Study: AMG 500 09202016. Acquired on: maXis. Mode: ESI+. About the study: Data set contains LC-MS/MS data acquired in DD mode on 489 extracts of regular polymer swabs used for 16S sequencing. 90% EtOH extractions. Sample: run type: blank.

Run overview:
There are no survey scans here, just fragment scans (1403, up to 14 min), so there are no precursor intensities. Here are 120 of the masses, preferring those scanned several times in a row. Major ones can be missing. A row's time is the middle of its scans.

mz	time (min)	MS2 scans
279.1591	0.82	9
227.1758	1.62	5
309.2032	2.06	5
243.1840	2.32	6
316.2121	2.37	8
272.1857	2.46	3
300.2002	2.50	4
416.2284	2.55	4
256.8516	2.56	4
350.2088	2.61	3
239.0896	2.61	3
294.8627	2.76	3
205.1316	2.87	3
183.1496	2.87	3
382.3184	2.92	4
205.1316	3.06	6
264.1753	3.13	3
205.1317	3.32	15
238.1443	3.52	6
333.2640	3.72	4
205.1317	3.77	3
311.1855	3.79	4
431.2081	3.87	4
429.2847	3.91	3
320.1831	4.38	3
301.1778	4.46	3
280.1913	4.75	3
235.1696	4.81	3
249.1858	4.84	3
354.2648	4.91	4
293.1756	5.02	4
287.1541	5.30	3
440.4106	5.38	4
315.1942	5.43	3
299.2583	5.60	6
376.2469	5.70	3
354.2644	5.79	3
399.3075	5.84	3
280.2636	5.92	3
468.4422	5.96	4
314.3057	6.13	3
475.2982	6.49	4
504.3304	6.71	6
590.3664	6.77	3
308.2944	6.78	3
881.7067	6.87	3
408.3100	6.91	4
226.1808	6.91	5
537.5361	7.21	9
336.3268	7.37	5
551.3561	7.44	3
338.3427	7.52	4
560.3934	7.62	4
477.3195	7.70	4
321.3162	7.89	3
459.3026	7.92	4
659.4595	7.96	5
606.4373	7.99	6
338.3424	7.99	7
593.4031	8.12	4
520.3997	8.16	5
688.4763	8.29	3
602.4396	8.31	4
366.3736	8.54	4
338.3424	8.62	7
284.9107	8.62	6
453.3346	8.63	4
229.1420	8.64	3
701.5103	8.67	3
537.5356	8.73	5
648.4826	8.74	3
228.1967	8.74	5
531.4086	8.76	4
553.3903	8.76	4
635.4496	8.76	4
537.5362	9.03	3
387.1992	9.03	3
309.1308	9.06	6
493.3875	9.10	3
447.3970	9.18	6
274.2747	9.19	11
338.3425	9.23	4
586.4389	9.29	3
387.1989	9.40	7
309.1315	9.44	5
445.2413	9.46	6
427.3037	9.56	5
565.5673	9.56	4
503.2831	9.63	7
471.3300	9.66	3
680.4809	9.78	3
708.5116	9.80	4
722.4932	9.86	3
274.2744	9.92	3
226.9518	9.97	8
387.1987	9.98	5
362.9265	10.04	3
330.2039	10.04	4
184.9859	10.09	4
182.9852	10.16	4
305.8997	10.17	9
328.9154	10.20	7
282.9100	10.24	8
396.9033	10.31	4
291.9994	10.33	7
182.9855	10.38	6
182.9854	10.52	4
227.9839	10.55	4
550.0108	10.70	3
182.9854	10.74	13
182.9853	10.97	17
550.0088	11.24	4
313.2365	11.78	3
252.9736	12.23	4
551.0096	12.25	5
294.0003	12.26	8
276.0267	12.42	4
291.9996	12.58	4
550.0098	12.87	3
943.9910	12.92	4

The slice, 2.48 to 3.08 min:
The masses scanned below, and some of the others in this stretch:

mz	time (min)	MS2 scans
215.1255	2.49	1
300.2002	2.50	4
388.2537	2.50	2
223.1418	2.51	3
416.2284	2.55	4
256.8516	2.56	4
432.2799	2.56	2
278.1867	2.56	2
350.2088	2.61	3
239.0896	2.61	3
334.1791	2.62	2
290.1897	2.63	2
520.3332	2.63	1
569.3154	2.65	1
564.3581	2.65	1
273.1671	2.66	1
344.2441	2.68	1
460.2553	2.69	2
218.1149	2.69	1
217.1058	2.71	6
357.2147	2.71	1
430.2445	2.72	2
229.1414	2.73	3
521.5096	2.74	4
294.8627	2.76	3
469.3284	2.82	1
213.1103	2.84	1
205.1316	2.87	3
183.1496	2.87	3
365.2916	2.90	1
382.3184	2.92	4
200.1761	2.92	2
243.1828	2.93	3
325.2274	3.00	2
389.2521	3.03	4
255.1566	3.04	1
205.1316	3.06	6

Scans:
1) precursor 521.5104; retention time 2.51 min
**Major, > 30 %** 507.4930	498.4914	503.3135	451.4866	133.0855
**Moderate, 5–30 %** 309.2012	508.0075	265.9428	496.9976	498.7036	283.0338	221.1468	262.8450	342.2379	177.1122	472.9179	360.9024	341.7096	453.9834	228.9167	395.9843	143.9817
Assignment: No confident match or formula.

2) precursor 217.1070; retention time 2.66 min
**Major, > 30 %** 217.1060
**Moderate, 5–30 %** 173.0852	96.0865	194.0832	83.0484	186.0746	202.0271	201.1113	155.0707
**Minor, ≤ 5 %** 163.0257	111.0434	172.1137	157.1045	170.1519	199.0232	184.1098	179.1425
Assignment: Composition C10H17O5+; not identified further. A better scan would help confirm this.

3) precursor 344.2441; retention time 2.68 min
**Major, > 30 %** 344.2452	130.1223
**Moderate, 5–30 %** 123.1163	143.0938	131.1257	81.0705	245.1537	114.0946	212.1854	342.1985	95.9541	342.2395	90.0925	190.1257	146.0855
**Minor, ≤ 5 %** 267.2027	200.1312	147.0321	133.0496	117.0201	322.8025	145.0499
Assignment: Low-mass fragments fit 123.1163 C9H15+, 81.0705 C6H9+. Formula candidates: C18H34NO5+, score 0.39.

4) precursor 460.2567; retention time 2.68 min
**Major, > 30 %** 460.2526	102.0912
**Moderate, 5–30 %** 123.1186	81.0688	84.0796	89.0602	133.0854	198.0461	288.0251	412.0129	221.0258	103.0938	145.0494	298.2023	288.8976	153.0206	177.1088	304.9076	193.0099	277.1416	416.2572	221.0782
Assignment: Losses from the precursor: C6H10O5 to 298.2023. Low-mass fragments fit 89.0602 C4H9O2+, 84.0796 C5H10N+.

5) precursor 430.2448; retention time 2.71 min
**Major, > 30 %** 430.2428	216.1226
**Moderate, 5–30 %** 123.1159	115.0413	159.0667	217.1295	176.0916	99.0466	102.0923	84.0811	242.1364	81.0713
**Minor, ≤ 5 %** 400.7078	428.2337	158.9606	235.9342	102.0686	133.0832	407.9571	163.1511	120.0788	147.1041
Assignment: [M+H]+ of C21H35NO8, probably COC(=O)CCC(=O)OCCN1C(C)(C)CC(OC(=O)CCC(=O)OC)CC1(C)C.
Assigned peaks: 84.0811 C5H10N+ tetrahydropyridinium (piperidine type); 115.0413 C8H5N+•; 123.1159 C9H15+; 159.0667 C10H9NO+•; 176.0916 C7H14NO4+; 216.1226 C10H18NO4+; 430.2428 precursor
Chance of each structure for C21H35NO8 [M+H]+: COC(=O)CCC(=O)OCCN1C(C)(C)CC(OC(=O)CCC(=O)OC)CC1(C)C: 0.75; none of these: 0.25

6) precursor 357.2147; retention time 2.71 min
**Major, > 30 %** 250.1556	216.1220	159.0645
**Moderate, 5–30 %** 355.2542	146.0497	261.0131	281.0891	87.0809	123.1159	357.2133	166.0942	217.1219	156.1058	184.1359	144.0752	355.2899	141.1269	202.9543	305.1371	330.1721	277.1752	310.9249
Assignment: Low-mass fragments fit 87.0809 C5H11O+.

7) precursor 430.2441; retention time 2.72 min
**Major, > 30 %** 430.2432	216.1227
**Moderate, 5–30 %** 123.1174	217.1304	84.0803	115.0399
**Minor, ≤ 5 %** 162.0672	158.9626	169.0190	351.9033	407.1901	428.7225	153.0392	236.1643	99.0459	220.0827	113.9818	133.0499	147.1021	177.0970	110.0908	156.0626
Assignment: [M+H]+ of C21H35NO8, probably COC(=O)CCC(=O)OCCN1C(C)(C)CC(OC(=O)CCC(=O)OC)CC1(C)C. A better scan would help confirm this.
Assigned peaks: 84.0803 C5H10N+ tetrahydropyridinium (piperidine type); 113.9818 C3NO4+; 123.1174 C9H15+; 133.0499 C5H9O4+ (piece *OC(=O)CCC(=O)OC); 147.1021 C7H15O3+; 153.0392 C4H9O6+; 216.1227 C10H18NO4+; 220.0827 C8H14NO6+; 236.1643 C14H22NO2+; 430.2432 precursor
Chance of each structure for C21H35NO8 [M+H]+: COC(=O)CCC(=O)OCCN1C(C)(C)CC(OC(=O)CCC(=O)OC)CC1(C)C: 0.73; none of these: 0.27

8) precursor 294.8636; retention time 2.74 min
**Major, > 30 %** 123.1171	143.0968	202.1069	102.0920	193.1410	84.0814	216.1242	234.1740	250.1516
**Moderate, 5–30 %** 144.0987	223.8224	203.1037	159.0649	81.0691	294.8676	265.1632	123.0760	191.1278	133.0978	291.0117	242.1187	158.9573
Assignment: Low-mass fragments fit 84.0814 C5H10N+, 81.0691 C6H9+.

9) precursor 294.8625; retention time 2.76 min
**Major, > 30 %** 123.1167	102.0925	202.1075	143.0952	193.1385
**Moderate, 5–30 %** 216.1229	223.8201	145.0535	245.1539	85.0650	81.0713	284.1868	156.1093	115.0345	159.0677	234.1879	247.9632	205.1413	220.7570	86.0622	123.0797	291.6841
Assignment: Low-mass fragments fit 85.0650 C5H9O+.

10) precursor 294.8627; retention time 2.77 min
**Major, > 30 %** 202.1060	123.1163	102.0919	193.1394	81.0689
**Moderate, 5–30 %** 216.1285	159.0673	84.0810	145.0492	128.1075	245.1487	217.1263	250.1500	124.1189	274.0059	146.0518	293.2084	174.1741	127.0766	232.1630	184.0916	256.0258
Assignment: Low-mass fragments fit 84.0810 C5H10N+.

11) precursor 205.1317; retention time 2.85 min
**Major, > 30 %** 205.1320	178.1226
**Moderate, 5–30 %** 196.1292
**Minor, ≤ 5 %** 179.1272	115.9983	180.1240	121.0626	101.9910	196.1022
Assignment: Ion formula probably C10H18N2NaO+. A better scan would help confirm this.

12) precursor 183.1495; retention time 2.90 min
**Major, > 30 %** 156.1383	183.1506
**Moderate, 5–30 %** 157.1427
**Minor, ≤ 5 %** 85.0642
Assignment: Likely formula C10H18N2O ([M+H]+, ion C10H19N2O+).
Assigned peaks: 85.0642 C5H9O+ (loss of C5H10N2); 156.1383 C9H18NO+ (loss of HCN); 183.1506 precursor

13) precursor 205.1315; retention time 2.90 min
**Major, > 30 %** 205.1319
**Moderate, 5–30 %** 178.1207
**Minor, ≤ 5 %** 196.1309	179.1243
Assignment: Comes out with scan 12, and together they fit one molecule, C10H18N2O, as [M+H]+ there and [M+Na]+ here. That would make the ion C10H18N2NaO+.
Assigned peaks: 178.1207 C9H17NNaO+ (loss of HCN); 205.1319 precursor

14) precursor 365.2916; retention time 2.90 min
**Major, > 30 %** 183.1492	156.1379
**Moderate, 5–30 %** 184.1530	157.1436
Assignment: Elutes with scan 12, and the two masses fit one molecule, C10H18N2O, as [M+H]+ there and [2M+H]+ here. That would make the ion C20H37N4O2+.
Assigned peaks: 156.1379 C9H18NO+; 183.1492 C10H19N2O+

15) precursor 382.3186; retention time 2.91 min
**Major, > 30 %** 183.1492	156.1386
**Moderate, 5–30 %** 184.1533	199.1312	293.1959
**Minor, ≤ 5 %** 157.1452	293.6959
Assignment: Comes out with scan 12, and together they fit one molecule, C10H18N2O, as [M+H]+ there and [2M+NH4]+ here. The ion is then C20H40N5O2+.
Assigned peaks: 156.1386 C9H18NO+; 183.1492 C10H19N2O+

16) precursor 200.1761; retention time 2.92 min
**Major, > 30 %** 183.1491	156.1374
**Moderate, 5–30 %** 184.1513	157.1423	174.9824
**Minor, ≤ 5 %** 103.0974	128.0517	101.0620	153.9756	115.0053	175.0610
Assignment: Comes out with scan 12, and together they fit one molecule, C10H18N2O, as [M+H]+ there and [M+NH4]+ here. The ion is then C10H22N3O+.
Assigned peaks: 156.1374 C9H18NO+ (loss of CH4N2); 183.1491 C10H19N2O+ (loss of NH3)

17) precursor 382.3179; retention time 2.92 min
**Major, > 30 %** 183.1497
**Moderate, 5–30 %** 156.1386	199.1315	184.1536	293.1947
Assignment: Elutes with scan 12, and the two masses fit one molecule, C10H18N2O, as [M+H]+ there and [2M+NH4]+ here. The ion is then C20H40N5O2+.
Assigned peaks: 156.1386 C9H18NO+; 183.1497 C10H19N2O+

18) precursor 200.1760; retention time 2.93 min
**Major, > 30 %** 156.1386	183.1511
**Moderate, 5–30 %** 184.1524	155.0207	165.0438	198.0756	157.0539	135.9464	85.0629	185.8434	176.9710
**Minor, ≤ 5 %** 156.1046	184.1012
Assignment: Appears at about the same time as scan 12, and together they fit one molecule, C10H18N2O, as [M+H]+ there and [M+NH4]+ here. So this ion is probably C10H22N3O+.

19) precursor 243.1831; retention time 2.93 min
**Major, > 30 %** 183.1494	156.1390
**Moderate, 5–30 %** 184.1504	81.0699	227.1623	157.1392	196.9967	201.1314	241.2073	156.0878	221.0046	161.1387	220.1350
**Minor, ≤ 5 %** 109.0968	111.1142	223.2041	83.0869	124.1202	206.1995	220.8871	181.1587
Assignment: Low-mass fragments fit 156.1390 C9H18NO+, 81.0699 C6H9+.

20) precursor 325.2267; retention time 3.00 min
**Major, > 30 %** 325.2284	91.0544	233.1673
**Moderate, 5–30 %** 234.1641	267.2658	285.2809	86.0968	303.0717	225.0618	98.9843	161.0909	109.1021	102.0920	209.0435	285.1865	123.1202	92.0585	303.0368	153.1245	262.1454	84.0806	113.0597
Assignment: Ion formula probably C21H29N2O+.

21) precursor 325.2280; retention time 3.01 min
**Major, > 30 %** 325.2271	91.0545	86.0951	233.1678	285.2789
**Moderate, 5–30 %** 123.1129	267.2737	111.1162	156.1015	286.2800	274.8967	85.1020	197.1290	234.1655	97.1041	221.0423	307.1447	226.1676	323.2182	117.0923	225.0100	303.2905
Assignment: Composition C21H29N2O+; not identified further.

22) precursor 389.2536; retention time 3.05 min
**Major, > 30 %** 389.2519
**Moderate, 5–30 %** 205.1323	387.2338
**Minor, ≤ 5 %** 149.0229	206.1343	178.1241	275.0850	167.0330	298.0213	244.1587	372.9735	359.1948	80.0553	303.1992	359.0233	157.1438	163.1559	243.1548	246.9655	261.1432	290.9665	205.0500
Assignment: Low-mass fragments fit 163.1559 C6H19N4O+, 157.1438 C7H17N4+.

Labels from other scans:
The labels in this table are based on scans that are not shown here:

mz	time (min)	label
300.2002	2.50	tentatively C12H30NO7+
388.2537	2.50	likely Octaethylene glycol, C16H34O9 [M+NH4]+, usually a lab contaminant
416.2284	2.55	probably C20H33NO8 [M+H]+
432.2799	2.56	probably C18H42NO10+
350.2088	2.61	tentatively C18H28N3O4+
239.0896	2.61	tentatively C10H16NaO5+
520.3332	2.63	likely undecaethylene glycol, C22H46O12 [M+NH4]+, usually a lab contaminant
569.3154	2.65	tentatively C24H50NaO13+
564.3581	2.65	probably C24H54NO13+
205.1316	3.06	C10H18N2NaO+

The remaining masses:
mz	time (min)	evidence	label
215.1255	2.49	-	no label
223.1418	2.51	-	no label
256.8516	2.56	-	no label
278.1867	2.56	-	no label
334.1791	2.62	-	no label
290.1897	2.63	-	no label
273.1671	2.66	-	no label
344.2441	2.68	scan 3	no label
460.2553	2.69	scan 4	no label
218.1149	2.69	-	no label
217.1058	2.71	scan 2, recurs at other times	probably C10H17O5+ (perhaps background, or a peak's tail)
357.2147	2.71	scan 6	no label
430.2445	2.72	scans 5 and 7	likely COC(=O)CCC(=O)OCCN1C(C)(C)CC(OC(=O)CCC(=O)OC)CC1(C)C, C21H35NO8 [M+H]+, usually a lab contaminant
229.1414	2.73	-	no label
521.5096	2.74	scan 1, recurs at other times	no label (perhaps background, or a peak's tail)
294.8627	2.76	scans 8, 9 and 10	no label
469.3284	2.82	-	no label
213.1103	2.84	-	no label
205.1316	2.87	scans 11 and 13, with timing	probably [M+Na]+ of the molecule that gives 183.1496 (C10H18N2O)
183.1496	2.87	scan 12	probably C10H18N2O [M+H]+
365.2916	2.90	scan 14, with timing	probably [2M+H]+ of the molecule that gives 183.1496 (C10H18N2O)
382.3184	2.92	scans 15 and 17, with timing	probably [2M+NH4]+ of the molecule that gives 183.1496 (C10H18N2O)
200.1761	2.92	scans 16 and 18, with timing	probably [M+NH4]+ of the molecule that gives 183.1496 (C10H18N2O)
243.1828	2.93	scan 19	no label
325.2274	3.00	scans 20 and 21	tentatively C21H29N2O+
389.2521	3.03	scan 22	no label
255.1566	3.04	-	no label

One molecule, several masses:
- At 2.87 min, 5 masses probably come from one molecule, C10H18N2O: 183.1496 [M+H]+, 205.1316 [M+Na]+, 200.1761 [M+NH4]+, 365.2916 [2M+H]+ and 382.3184 [2M+NH4]+.